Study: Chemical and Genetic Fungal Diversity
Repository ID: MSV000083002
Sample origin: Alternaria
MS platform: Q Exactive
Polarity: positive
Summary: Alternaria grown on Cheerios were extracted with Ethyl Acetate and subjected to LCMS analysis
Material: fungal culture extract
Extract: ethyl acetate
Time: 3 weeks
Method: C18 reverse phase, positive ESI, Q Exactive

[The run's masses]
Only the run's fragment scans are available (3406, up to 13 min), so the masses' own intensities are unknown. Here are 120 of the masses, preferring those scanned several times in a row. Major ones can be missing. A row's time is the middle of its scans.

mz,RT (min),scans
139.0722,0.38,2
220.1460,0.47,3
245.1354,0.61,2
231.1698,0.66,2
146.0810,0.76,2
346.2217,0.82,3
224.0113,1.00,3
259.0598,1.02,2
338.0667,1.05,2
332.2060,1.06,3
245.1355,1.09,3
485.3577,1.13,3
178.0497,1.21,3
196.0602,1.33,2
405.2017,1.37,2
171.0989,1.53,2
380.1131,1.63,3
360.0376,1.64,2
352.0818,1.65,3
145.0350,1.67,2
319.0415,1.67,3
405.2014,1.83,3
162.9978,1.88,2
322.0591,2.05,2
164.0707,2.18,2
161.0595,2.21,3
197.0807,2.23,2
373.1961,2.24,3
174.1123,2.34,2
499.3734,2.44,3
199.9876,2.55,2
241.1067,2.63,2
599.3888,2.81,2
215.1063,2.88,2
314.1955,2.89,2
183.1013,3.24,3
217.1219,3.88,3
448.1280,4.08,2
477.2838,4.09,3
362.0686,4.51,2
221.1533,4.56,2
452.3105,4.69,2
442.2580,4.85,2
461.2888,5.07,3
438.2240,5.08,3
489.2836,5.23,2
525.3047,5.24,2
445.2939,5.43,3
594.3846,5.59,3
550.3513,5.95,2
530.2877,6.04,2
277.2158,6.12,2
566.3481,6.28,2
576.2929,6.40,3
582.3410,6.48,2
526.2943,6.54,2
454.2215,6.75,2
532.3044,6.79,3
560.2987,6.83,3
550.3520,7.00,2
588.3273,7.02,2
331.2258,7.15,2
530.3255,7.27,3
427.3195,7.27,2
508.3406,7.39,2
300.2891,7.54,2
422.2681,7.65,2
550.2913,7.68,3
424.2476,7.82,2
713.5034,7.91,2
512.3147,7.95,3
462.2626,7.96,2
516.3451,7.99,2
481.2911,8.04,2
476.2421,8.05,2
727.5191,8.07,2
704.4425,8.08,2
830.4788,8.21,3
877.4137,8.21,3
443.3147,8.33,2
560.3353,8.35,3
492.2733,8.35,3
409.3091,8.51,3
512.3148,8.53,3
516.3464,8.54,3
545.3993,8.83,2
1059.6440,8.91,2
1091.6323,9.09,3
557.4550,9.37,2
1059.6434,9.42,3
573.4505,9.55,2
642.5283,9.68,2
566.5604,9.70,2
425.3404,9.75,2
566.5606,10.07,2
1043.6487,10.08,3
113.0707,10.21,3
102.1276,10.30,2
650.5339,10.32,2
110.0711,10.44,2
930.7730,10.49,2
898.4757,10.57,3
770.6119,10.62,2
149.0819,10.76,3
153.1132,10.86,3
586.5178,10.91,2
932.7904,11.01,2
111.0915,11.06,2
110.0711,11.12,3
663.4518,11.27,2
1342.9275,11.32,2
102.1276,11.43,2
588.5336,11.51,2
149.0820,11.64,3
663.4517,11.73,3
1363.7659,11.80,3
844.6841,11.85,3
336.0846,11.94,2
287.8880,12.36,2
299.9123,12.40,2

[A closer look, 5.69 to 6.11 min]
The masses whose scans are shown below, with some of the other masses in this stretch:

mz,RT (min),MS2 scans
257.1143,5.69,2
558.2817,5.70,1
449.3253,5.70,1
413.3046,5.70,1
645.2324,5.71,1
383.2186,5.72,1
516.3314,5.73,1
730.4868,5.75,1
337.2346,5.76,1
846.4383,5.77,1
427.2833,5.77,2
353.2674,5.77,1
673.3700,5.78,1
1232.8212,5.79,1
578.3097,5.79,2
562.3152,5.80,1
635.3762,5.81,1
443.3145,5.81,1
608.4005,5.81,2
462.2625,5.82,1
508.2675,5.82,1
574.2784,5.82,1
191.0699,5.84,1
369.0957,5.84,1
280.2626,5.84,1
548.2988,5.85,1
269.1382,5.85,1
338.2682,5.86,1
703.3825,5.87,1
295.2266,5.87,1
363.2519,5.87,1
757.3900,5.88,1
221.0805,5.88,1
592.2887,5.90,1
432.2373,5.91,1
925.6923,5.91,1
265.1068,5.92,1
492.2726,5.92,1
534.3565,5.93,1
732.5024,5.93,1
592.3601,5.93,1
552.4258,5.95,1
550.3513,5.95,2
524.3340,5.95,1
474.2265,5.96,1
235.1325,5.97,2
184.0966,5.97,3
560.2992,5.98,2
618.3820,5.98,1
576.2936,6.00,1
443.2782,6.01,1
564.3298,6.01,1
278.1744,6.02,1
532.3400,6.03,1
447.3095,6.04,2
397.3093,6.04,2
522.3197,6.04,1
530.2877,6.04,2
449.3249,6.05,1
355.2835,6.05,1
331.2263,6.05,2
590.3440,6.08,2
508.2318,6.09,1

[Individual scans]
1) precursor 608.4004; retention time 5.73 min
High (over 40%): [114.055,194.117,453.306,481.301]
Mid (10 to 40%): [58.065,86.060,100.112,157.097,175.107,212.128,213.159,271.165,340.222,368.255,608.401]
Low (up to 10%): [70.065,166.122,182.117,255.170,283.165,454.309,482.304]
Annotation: Ion formula C31H54N5O7+; adduct and structure open.
Peaks: m/z 608.401 precursor; m/z 481.301 C24H41N4O6+; m/z 453.306 C23H41N4O5+; m/z 368.255 C19H34N3O4+; m/z 340.222 C17H30N3O4+; m/z 283.165 C14H23N2O4+; m/z 271.165 C13H23N2O4+; m/z 255.170 C13H23N2O3+; m/z 213.159 C11H21N2O2+; m/z 212.128 C11H18NO3+; m/z 194.117 C11H16NO2+; m/z 182.117 C10H16NO2+; m/z 175.107 C7H15N2O3+; m/z 166.122 C10H16NO+; m/z 157.097 C7H13N2O2+; m/z 114.055 C5H8NO2+; m/z 100.112 C6H14N+; m/z 86.060 C4H8NO+; m/z 70.065 C4H8N+; m/z 58.065 C3H8N+

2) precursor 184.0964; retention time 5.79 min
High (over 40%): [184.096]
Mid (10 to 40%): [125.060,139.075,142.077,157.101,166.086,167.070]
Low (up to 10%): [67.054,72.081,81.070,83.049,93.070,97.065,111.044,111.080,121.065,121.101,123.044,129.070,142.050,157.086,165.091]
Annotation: C9H14NO3+; most likely C9H13NO3 as [M+H]+. No structure assigned.
Candidates for C9H13NO3 [M+H]+, with the chance of each: 3-Aipta, CC(=O)C1=C(O)C(C(C)C)NC1=O (19%); not listed (81%)
Peaks: m/z 184.096 precursor; m/z 167.070 C9H11O3+; m/z 166.086 C9H12NO2+; m/z 157.086 C8H13O3+; m/z 142.050 C6H8NO3+; m/z 139.075 C8H11O2+; m/z 125.060 C7H9O2+; m/z 123.044 C7H7O2+; m/z 121.065 C8H9O+; m/z 111.080 C7H11O+; m/z 111.044 C6H7O2+; m/z 97.065 C6H9O+; m/z 93.070 C7H9+; m/z 83.049 C5H7O+; m/z 81.070 C6H9+; m/z 72.081 C4H10N+; m/z 67.054 C5H7+

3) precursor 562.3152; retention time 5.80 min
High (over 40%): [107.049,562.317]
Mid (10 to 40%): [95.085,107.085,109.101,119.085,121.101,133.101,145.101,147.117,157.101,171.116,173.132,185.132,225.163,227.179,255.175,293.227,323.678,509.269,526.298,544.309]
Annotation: Tentative composition C34H44NO6+.
Peaks: m/z 562.317 precursor; m/z 509.269 C34H37O4+; m/z 293.227 C22H29+; m/z 255.175 C18H23O+; m/z 227.179 C17H23+; m/z 225.163 C17H21+; m/z 185.132 C14H17+; m/z 173.132 C13H17+; m/z 171.116 C13H15+; m/z 157.101 C12H13+; m/z 147.117 C11H15+; m/z 145.101 C11H13+; m/z 133.101 C10H13+; m/z 119.085 C9H11+; m/z 109.101 C8H13+; m/z 107.085 C8H11+; m/z 107.049 C7H7O+; m/z 95.085 C7H11+

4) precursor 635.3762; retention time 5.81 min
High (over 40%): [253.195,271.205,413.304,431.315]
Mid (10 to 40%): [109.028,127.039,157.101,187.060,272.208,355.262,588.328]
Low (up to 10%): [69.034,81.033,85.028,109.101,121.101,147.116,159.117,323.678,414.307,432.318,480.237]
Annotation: C35H55O10+; most likely C35H54O10 as [M+H]+. No structure assigned.
Peaks: m/z 588.328 C33H48O9+•; m/z 431.315 C27H43O4+; m/z 413.304 C27H41O3+; m/z 355.262 C24H35O2+; m/z 271.205 C19H27O+; m/z 253.195 C19H25+; m/z 187.060 C8H11O5+; m/z 159.117 C12H15+; m/z 157.101 C12H13+; m/z 147.116 C11H15+; m/z 127.039 C6H7O3+; m/z 109.101 C8H13+; m/z 109.028 C6H5O2+; m/z 85.028 C4H5O2+; m/z 81.033 C5H5O+; m/z 69.034 C4H5O+

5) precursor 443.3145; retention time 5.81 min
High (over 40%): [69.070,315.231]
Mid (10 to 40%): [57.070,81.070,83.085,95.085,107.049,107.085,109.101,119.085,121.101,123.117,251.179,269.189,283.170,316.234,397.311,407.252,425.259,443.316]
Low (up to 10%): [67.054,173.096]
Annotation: Ion formula C28H43O4+; adduct and structure open.
Peaks: m/z 443.316 precursor; m/z 397.311 C27H41O2+; m/z 315.231 C21H31O2+; m/z 283.170 C19H23O2+; m/z 269.189 C19H25O+; m/z 251.179 C19H23+; m/z 173.096 C12H13O+; m/z 123.117 C9H15+; m/z 119.085 C9H11+; m/z 109.101 C8H13+; m/z 107.085 C8H11+; m/z 107.049 C7H7O+; m/z 95.085 C7H11+; m/z 83.085 C6H11+; m/z 81.070 C6H9+; m/z 69.070 C5H9+; m/z 67.054 C5H7+; m/z 57.070 C4H9+

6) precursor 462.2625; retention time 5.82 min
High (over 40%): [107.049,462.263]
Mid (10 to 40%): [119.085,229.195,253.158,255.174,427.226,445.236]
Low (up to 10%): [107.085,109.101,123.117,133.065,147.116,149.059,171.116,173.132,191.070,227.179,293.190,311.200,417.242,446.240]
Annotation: Ion formula C29H36NO4+; adduct and structure open.
Peaks: m/z 462.263 precursor; m/z 445.236 C29H33O4+; m/z 427.226 C29H31O3+; m/z 417.242 C28H33O3+; m/z 311.200 C21H27O2+; m/z 293.190 C21H25O+; m/z 255.174 C18H23O+; m/z 253.158 C18H21O+; m/z 229.195 C17H25+; m/z 227.179 C17H23+; m/z 191.070 C11H11O3+; m/z 173.132 C13H17+; m/z 171.116 C13H15+; m/z 149.059 C9H9O2+; m/z 147.116 C11H15+; m/z 133.065 C9H9O+; m/z 123.117 C9H15+; m/z 119.085 C9H11+; m/z 109.101 C8H13+; m/z 107.085 C8H11+; m/z 107.049 C7H7O+

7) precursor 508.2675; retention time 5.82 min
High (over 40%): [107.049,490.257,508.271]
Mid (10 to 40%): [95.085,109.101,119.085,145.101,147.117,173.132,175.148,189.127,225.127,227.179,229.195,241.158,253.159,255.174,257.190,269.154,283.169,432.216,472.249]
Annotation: C30H38NO6+; most likely C30H37NO6 as [M+H]+. No structure assigned.
Peaks: m/z 508.271 precursor; m/z 490.257 C30H36NO5+; m/z 472.249 C30H34NO4+; m/z 432.216 C27H30NO4+; m/z 283.169 C19H23O2+; m/z 269.154 C18H21O2+; m/z 257.190 C18H25O+; m/z 255.174 C18H23O+; m/z 253.159 C18H21O+; m/z 241.158 C17H21O+; m/z 229.195 C17H25+; m/z 227.179 C17H23+; m/z 225.127 C16H17O+; m/z 189.127 C13H17O+; m/z 175.148 C13H19+; m/z 173.132 C13H17+; m/z 147.117 C11H15+; m/z 145.101 C11H13+; m/z 119.085 C9H11+; m/z 109.101 C8H13+; m/z 107.049 C7H7O+; m/z 95.085 C7H11+

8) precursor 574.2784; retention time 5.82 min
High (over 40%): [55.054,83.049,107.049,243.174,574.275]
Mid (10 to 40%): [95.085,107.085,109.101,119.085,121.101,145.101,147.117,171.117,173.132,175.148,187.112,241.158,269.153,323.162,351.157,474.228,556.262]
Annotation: Formula candidates: C34H40NO7+ 0.57. Assuming C34H40NO7+: fragment formulas: 474.228 C29H32NO5+, 269.153 C18H21O2+, 243.174 C17H23O+, 241.158 C17H21O+, 187.112 C13H15O+, 175.148 C13H19+, 173.132 C13H17+, 171.117 C13H15+, 147.117 C11H15+, 145.101 C11H13+, 119.085 C9H11+, 109.101 C8H13+, 107.085 C8H11+, 107.049 C7H7O+, 95.085 C7H11+, 83.049 C5H7O+, 55.054 C4H7+.

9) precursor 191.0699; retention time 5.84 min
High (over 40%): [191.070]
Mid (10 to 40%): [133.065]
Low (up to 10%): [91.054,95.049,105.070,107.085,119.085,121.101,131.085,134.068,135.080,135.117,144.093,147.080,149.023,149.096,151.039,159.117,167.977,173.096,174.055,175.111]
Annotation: Tentative composition C11H11O3+. May be an in-source fragment.
Peaks: m/z 191.070 precursor; m/z 151.039 C8H7O3+; m/z 149.023 C8H5O3+; m/z 133.065 C9H9O+; m/z 107.085 C8H11+; m/z 105.070 C8H9+; m/z 95.049 C6H7O+; m/z 91.054 C7H7+

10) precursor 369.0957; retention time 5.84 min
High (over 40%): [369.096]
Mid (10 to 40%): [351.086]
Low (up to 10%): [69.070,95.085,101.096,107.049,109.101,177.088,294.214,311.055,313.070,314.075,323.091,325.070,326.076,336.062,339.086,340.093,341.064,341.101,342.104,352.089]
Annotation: C20H17O7+; most likely C20H16O7 as [M+H]+. No structure assigned.
Candidates for C20H16O7 [M+H]+, with the chance of each: COc1cc(O)c2c(c1)C(=O)c1cc(OC)c3c(c1C2=O)OC1OCCC31 (7%); 6,8-O-Dimethylversicolorin B, COc1cc(OC)c2c(c1)C(=O)c1cc3c(c(O)c1C2=O)C1CCOC1O3 (4%); Aversin, COc1cc(O)c2c(c1)C(=O)c1cc3c(c(OC)c1C2=O)C1CCOC1O3 (3%); not listed (86%)
Peaks: m/z 369.096 precursor; m/z 351.086 C20H15O6+; m/z 341.101 C19H17O6+; m/z 341.064 C18H13O7+; m/z 340.093 C19H16O6+•; m/z 339.086 C19H15O6+; m/z 325.070 C18H13O6+; m/z 323.091 C19H15O5+; m/z 313.070 C17H13O6+; m/z 311.055 C17H11O6+; m/z 107.049 C7H7O+; m/z 69.070 C5H9+

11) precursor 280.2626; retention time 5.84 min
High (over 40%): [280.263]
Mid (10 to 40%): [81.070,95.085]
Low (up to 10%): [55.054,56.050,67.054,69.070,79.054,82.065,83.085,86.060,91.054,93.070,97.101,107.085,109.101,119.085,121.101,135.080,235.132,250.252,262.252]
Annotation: Ion formula C18H34NO+; adduct and structure open.
Peaks: m/z 280.263 precursor; m/z 262.252 C18H32N+; m/z 250.252 C17H32N+; m/z 135.080 C9H11O+; m/z 119.085 C9H11+; m/z 109.101 C8H13+; m/z 107.085 C8H11+; m/z 97.101 C7H13+; m/z 95.085 C7H11+; m/z 93.070 C7H9+; m/z 91.054 C7H7+; m/z 86.060 C4H8NO+; m/z 83.085 C6H11+; m/z 82.065 C5H8N+; m/z 81.070 C6H9+; m/z 79.054 C6H7+; m/z 69.070 C5H9+; m/z 67.054 C5H7+; m/z 56.050 C3H6N+; m/z 55.054 C4H7+

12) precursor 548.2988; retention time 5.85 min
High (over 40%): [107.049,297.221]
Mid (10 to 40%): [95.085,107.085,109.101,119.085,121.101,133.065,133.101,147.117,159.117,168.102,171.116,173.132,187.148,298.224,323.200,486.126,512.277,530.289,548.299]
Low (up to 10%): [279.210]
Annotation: C33H42NO6+; most likely C33H41NO6 as [M+H]+. No structure assigned.
Peaks: m/z 548.299 precursor; m/z 530.289 C33H40NO5+; m/z 512.277 C33H38NO4+; m/z 323.200 C22H27O2+; m/z 297.221 C21H29O+; m/z 279.210 C21H27+; m/z 187.148 C14H19+; m/z 173.132 C13H17+; m/z 171.116 C13H15+; m/z 168.102 C9H14NO2+; m/z 159.117 C12H15+; m/z 147.117 C11H15+; m/z 133.101 C10H13+; m/z 133.065 C9H9O+; m/z 119.085 C9H11+; m/z 109.101 C8H13+; m/z 107.085 C8H11+; m/z 107.049 C7H7O+; m/z 95.085 C7H11+

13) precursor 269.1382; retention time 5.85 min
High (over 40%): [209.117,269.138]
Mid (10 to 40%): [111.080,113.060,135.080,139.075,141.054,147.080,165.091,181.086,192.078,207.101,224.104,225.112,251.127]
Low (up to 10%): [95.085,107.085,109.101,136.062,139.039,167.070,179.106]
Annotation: Ion formula C14H21O5+; adduct and structure open.
Peaks: m/z 269.138 precursor; m/z 251.127 C14H19O4+; m/z 225.112 C12H17O4+; m/z 224.104 C12H16O4+•; m/z 209.117 C12H17O3+; m/z 207.101 C12H15O3+; m/z 192.078 C11H12O3+•; m/z 181.086 C10H13O3+; m/z 179.106 C11H15O2+; m/z 167.070 C9H11O3+; m/z 165.091 C10H13O2+; m/z 147.080 C10H11O+; m/z 141.054 C7H9O3+; m/z 139.075 C8H11O2+; m/z 139.039 C7H7O3+; m/z 135.080 C9H11O+; m/z 113.060 C6H9O2+; m/z 111.080 C7H11O+; m/z 109.101 C8H13+; m/z 107.085 C8H11+; m/z 95.085 C7H11+

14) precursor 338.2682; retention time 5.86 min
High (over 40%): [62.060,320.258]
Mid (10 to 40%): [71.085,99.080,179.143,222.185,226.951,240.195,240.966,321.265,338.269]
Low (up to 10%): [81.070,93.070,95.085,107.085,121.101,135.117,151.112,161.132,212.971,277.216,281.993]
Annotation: Likely the lipid NAE 18:3;O (C20H35NO3, [M+H]+).
Peaks: m/z 338.269 precursor; m/z 321.265 C20H35NO2+•; m/z 320.258 C20H34NO2+; m/z 277.216 C18H29O2+; m/z 240.195 C14H26NO2+; m/z 222.185 C14H24NO+; m/z 179.143 C12H19O+; m/z 161.132 C12H17+; m/z 151.112 C10H15O+; m/z 135.117 C10H15+; m/z 107.085 C8H11+; m/z 99.080 C6H11O+; m/z 95.085 C7H11+; m/z 93.070 C7H9+; m/z 81.070 C6H9+; m/z 71.085 C5H11+; m/z 62.060 C2H8NO+

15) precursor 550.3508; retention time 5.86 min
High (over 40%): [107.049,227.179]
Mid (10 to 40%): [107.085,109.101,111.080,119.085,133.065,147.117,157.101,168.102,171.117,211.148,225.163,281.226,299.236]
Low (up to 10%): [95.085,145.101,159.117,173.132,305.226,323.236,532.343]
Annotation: Level 4: C34H48NO5+.
Peaks: m/z 532.343 C34H46NO4+; m/z 323.236 C23H31O+; m/z 305.226 C23H29+; m/z 299.236 C21H31O+; m/z 281.226 C21H29+; m/z 227.179 C17H23+; m/z 225.163 C17H21+; m/z 211.148 C16H19+; m/z 173.132 C13H17+; m/z 171.117 C13H15+; m/z 168.102 C9H14NO2+; m/z 159.117 C12H15+; m/z 157.101 C12H13+; m/z 147.117 C11H15+; m/z 145.101 C11H13+; m/z 133.065 C9H9O+; m/z 119.085 C9H11+; m/z 111.080 C7H11O+; m/z 109.101 C8H13+; m/z 107.085 C8H11+; m/z 107.049 C7H7O+; m/z 95.085 C7H11+

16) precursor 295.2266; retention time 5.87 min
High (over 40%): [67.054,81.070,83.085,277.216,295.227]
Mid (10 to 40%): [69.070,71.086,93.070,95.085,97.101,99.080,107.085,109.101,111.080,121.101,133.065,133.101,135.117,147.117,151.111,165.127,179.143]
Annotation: C18H31O3+; most likely C18H30O3 as [M+H]+. No structure assigned.
Peaks: m/z 295.227 precursor; m/z 277.216 C18H29O2+; m/z 179.143 C12H19O+; m/z 165.127 C11H17O+; m/z 151.111 C10H15O+; m/z 147.117 C11H15+; m/z 135.117 C10H15+; m/z 133.101 C10H13+; m/z 133.065 C9H9O+; m/z 111.080 C7H11O+; m/z 109.101 C8H13+; m/z 107.085 C8H11+; m/z 99.080 C6H11O+; m/z 97.101 C7H13+; m/z 95.085 C7H11+; m/z 93.070 C7H9+; m/z 83.085 C6H11+; m/z 81.070 C6H9+; m/z 71.086 C5H11+; m/z 69.070 C5H9+; m/z 67.054 C5H7+

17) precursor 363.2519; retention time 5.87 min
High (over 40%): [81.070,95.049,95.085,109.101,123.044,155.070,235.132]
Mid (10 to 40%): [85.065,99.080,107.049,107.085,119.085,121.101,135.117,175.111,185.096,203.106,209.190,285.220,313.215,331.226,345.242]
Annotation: Ion formula C22H35O4+; adduct and structure open. Likely class: Prenol lipids.
Peaks: m/z 345.242 C22H33O3+; m/z 331.226 C21H31O3+; m/z 313.215 C21H29O2+; m/z 285.220 C20H29O+; m/z 235.132 C14H19O3+; m/z 209.190 C14H25O+; m/z 203.106 C13H15O2+; m/z 185.096 C13H13O+; m/z 175.111 C12H15O+; m/z 155.070 C8H11O3+; m/z 135.117 C10H15+; m/z 123.044 C7H7O2+; m/z 119.085 C9H11+; m/z 109.101 C8H13+; m/z 107.085 C8H11+; m/z 107.049 C7H7O+; m/z 99.080 C6H11O+; m/z 95.085 C7H11+; m/z 95.049 C6H7O+; m/z 85.065 C5H9O+; m/z 81.070 C6H9+

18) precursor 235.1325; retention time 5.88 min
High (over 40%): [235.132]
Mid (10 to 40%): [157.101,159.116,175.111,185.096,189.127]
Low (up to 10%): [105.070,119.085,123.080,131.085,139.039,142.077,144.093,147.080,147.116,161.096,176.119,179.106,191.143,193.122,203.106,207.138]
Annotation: Ion formula C14H19O3+; adduct and structure open. Likely class: Pyrans.
Peaks: m/z 235.132 precursor; m/z 207.138 C13H19O2+; m/z 203.106 C13H15O2+; m/z 193.122 C12H17O2+; m/z 191.143 C13H19O+; m/z 189.127 C13H17O+; m/z 185.096 C13H13O+; m/z 179.106 C11H15O2+; m/z 176.119 C12H16O+•; m/z 175.111 C12H15O+; m/z 161.096 C11H13O+; m/z 159.116 C12H15+; m/z 157.101 C12H13+; m/z 147.116 C11H15+; m/z 147.080 C10H11O+; m/z 144.093 C11H12+•; m/z 142.077 C11H10+•; m/z 139.039 C7H7O3+; m/z 131.085 C10H11+; m/z 123.080 C8H11O+; m/z 119.085 C9H11+; m/z 105.070 C8H9+

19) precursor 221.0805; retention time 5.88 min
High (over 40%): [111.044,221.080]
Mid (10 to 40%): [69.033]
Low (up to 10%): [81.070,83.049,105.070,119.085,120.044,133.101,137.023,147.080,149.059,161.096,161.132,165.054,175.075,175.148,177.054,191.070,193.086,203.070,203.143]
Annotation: Ion formula C12H13O4+; adduct and structure open. May be an in-source fragment.
Peaks: m/z 221.080 precursor; m/z 203.070 C12H11O3+; m/z 193.086 C11H13O3+; m/z 191.070 C11H11O3+; m/z 177.054 C10H9O3+; m/z 175.075 C11H11O2+; m/z 165.054 C9H9O3+; m/z 149.059 C9H9O2+; m/z 147.080 C10H11O+; m/z 137.023 C7H5O3+; m/z 133.101 C10H13+; m/z 119.085 C9H11+; m/z 111.044 C6H7O2+; m/z 105.070 C8H9+; m/z 83.049 C5H7O+; m/z 81.070 C6H9+; m/z 69.033 C4H5O+

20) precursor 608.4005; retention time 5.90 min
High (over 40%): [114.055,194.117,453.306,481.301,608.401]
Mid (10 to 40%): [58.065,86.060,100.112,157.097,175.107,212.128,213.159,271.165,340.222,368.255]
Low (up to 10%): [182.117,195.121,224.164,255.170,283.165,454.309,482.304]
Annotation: Ion formula C31H54N5O7+; adduct and structure open.
Peaks: m/z 608.401 precursor; m/z 481.301 C24H41N4O6+; m/z 453.306 C23H41N4O5+; m/z 368.255 C19H34N3O4+; m/z 340.222 C17H30N3O4+; m/z 283.165 C14H23N2O4+; m/z 271.165 C13H23N2O4+; m/z 255.170 C13H23N2O3+; m/z 224.164 C13H22NO2+; m/z 213.159 C11H21N2O2+; m/z 212.128 C11H18NO3+; m/z 194.117 C11H16NO2+; m/z 182.117 C10H16NO2+; m/z 175.107 C7H15N2O3+; m/z 157.097 C7H13N2O2+; m/z 114.055 C5H8NO2+; m/z 100.112 C6H14N+; m/z 86.060 C4H8NO+; m/z 58.065 C3H8N+

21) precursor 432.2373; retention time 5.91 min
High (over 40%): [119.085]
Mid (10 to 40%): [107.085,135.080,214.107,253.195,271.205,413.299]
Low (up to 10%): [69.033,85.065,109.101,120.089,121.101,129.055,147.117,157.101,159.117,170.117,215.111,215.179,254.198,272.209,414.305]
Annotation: C24H34NO6+; most likely C24H30O6 as [M+NH4]+. No structure assigned.
Candidates for C24H30O6 [M+NH4]+, with the chance of each: Eplerenone, COC(=O)C1C=C2CC(=O)CCC2(C)C23OC2CC2(C)C(CCC24CCC(=O)O4)C13 (16%); Cc1ccc(C2OCC(C(O)C(O)C3COC(c4ccc(C)c(C)c4)O3)O2)cc1C (9%); Dimethyldibenzylidene sorbitol, Cc1ccc(C2OC3COC(c4ccc(C)c(C)c4)OC3C(C(O)CO)O2)cc1C (9%); CCc1ccc(C2OC3COC(c4ccc(CC)cc4)OC3C(C(O)CO)O2)cc1 (6%); Cc1ccc(C2OCC(C3OC(c4ccc(C)c(C)c4)OC3C(O)CO)O2)cc1C (5%); not listed (55%)
Peaks: m/z 271.205 C19H27O+; m/z 253.195 C19H25+; m/z 214.107 C10H16NO4+; m/z 159.117 C12H15+; m/z 157.101 C12H13+; m/z 147.117 C11H15+; m/z 135.080 C9H11O+; m/z 119.085 C9H11+; m/z 107.085 C8H11+; m/z 85.065 C5H9O+; m/z 69.033 C4H5O+

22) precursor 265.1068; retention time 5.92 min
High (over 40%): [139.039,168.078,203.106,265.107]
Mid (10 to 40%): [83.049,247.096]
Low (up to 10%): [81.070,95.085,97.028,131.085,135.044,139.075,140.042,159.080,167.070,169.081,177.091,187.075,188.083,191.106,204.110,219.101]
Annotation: Ion formula C14H17O5+; adduct and structure open.
Peaks: m/z 265.107 precursor; m/z 247.096 C14H15O4+; m/z 219.101 C13H15O3+; m/z 203.106 C13H15O2+; m/z 191.106 C12H15O2+; m/z 177.091 C11H13O2+; m/z 168.078 C9H12O3+•; m/z 167.070 C9H11O3+; m/z 159.080 C11H11O+; m/z 139.075 C8H11O2+; m/z 139.039 C7H7O3+; m/z 135.044 C8H7O2+; m/z 95.085 C7H11+; m/z 83.049 C5H7O+; m/z 81.070 C6H9+

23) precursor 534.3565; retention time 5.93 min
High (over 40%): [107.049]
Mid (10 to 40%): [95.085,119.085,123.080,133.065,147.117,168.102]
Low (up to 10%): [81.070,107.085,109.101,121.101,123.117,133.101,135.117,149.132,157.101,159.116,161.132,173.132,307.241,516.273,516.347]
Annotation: Formula only (level 4): ion C34H48NO4+; adduct uncertain.
Peaks: m/z 516.347 C34H46NO3+; m/z 307.241 C23H31+; m/z 173.132 C13H17+; m/z 168.102 C9H14NO2+; m/z 161.132 C12H17+; m/z 159.116 C12H15+; m/z 157.101 C12H13+; m/z 149.132 C11H17+; m/z 147.117 C11H15+; m/z 135.117 C10H15+; m/z 133.101 C10H13+; m/z 133.065 C9H9O+; m/z 123.117 C9H15+; m/z 123.080 C8H11O+; m/z 119.085 C9H11+; m/z 109.101 C8H13+; m/z 107.085 C8H11+; m/z 107.049 C7H7O+; m/z 95.085 C7H11+; m/z 81.070 C6H9+

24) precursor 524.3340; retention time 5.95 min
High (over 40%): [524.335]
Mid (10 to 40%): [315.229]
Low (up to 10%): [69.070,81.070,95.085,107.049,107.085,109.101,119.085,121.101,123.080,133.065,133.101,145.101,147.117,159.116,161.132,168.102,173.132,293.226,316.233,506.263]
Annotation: Tentative composition C32H46NO5+. A better scan would help confirm this.
Peaks: m/z 524.335 precursor; m/z 293.226 C22H29+; m/z 173.132 C13H17+; m/z 168.102 C9H14NO2+; m/z 161.132 C12H17+; m/z 159.116 C12H15+; m/z 147.117 C11H15+; m/z 145.101 C11H13+; m/z 133.101 C10H13+; m/z 133.065 C9H9O+; m/z 123.080 C8H11O+; m/z 119.085 C9H11+; m/z 109.101 C8H13+; m/z 107.085 C8H11+; m/z 107.049 C7H7O+; m/z 95.085 C7H11+; m/z 81.070 C6H9+; m/z 69.070 C5H9+

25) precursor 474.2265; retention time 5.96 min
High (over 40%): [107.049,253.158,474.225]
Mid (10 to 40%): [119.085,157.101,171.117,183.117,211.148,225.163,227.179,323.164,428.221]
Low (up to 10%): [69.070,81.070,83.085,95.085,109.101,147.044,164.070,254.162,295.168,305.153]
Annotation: Tentative composition C29H32NO5+.
Peaks: m/z 474.225 precursor; m/z 428.221 C28H30NO3+; m/z 323.164 C21H23O3+; m/z 305.153 C21H21O2+; m/z 295.168 C20H23O2+; m/z 253.158 C18H21O+; m/z 227.179 C17H23+; m/z 225.163 C17H21+; m/z 211.148 C16H19+; m/z 183.117 C14H15+; m/z 171.117 C13H15+; m/z 164.070 C9H10NO2+; m/z 157.101 C12H13+; m/z 147.044 C9H7O2+; m/z 119.085 C9H11+; m/z 109.101 C8H13+; m/z 107.049 C7H7O+; m/z 95.085 C7H11+; m/z 83.085 C6H11+; m/z 81.070 C6H9+; m/z 69.070 C5H9+

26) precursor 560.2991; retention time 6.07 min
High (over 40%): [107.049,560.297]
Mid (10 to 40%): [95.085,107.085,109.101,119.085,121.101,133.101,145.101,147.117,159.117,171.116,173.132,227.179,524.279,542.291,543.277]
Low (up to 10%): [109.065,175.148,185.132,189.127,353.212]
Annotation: Tentative composition C34H42NO6+.
Peaks: m/z 560.297 precursor; m/z 542.291 C34H40NO5+; m/z 524.279 C34H38NO4+; m/z 353.212 C23H29O3+; m/z 227.179 C17H23+; m/z 189.127 C13H17O+; m/z 185.132 C14H17+; m/z 175.148 C13H19+; m/z 173.132 C13H17+; m/z 171.116 C13H15+; m/z 159.117 C12H15+; m/z 147.117 C11H15+; m/z 145.101 C11H13+; m/z 133.101 C10H13+; m/z 119.085 C9H11+; m/z 109.101 C8H13+; m/z 109.065 C7H9O+; m/z 107.085 C8H11+; m/z 107.049 C7H7O+; m/z 95.085 C7H11+

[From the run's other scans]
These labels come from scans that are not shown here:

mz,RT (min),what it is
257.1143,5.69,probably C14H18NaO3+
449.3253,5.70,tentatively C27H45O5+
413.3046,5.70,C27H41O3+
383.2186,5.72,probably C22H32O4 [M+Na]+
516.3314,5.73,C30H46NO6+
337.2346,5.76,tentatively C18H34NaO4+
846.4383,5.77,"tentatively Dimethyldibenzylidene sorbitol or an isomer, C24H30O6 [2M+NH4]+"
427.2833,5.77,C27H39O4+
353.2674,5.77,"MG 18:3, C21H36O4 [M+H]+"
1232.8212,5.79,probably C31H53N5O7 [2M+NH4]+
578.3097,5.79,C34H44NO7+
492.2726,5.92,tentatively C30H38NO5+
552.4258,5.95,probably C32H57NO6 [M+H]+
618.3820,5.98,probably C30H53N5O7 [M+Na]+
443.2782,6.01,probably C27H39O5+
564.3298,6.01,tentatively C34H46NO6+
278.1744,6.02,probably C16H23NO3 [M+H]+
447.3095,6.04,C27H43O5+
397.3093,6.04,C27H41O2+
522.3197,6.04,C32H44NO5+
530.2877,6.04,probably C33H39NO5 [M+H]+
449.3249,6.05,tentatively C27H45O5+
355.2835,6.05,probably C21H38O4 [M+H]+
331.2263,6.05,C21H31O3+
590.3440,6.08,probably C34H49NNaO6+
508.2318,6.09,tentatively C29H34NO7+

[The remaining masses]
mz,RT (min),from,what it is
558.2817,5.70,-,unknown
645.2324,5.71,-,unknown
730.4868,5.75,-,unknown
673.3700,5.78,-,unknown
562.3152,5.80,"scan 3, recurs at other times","tentatively C34H44NO6+ (perhaps background, or a peak's tail)"
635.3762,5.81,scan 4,probably C35H54O10 [M+H]+
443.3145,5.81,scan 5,C28H43O4+
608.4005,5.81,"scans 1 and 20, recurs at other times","C31H54N5O7+ (perhaps background, or a peak's tail)"
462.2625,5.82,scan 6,C29H36NO4+
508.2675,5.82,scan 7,probably C30H37NO6 [M+H]+
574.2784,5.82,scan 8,unknown
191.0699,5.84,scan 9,tentatively C11H11O3+
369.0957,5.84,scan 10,probably C20H16O7 [M+H]+
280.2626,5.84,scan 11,C18H34NO+
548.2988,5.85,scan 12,probably C33H41NO6 [M+H]+
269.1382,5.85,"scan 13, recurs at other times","C14H21O5+ (perhaps background, or a peak's tail)"
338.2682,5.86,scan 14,"likely NAE 18:3;O, C20H35NO3 [M+H]+"
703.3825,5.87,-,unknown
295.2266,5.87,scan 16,probably C18H30O3 [M+H]+
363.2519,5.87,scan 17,C22H35O4+
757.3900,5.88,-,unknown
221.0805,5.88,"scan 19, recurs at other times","C12H13O4+ (perhaps background, or a peak's tail)"
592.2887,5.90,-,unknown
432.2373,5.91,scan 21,probably C24H30O6 [M+NH4]+
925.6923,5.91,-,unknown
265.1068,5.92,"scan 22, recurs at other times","C14H17O5+ (perhaps background, or a peak's tail)"
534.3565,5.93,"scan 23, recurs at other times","C34H48NO4+ (perhaps background, or a peak's tail)"
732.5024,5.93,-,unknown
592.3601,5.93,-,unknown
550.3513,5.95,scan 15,C34H48NO5+
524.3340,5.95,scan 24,tentatively C32H46NO5+
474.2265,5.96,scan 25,tentatively C29H32NO5+
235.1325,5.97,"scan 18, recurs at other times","C14H19O3+ (perhaps background, or a peak's tail)"
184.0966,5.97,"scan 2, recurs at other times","probably C9H13NO3 [M+H]+ (perhaps background, or a peak's tail)"
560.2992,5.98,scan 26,tentatively C34H42NO6+
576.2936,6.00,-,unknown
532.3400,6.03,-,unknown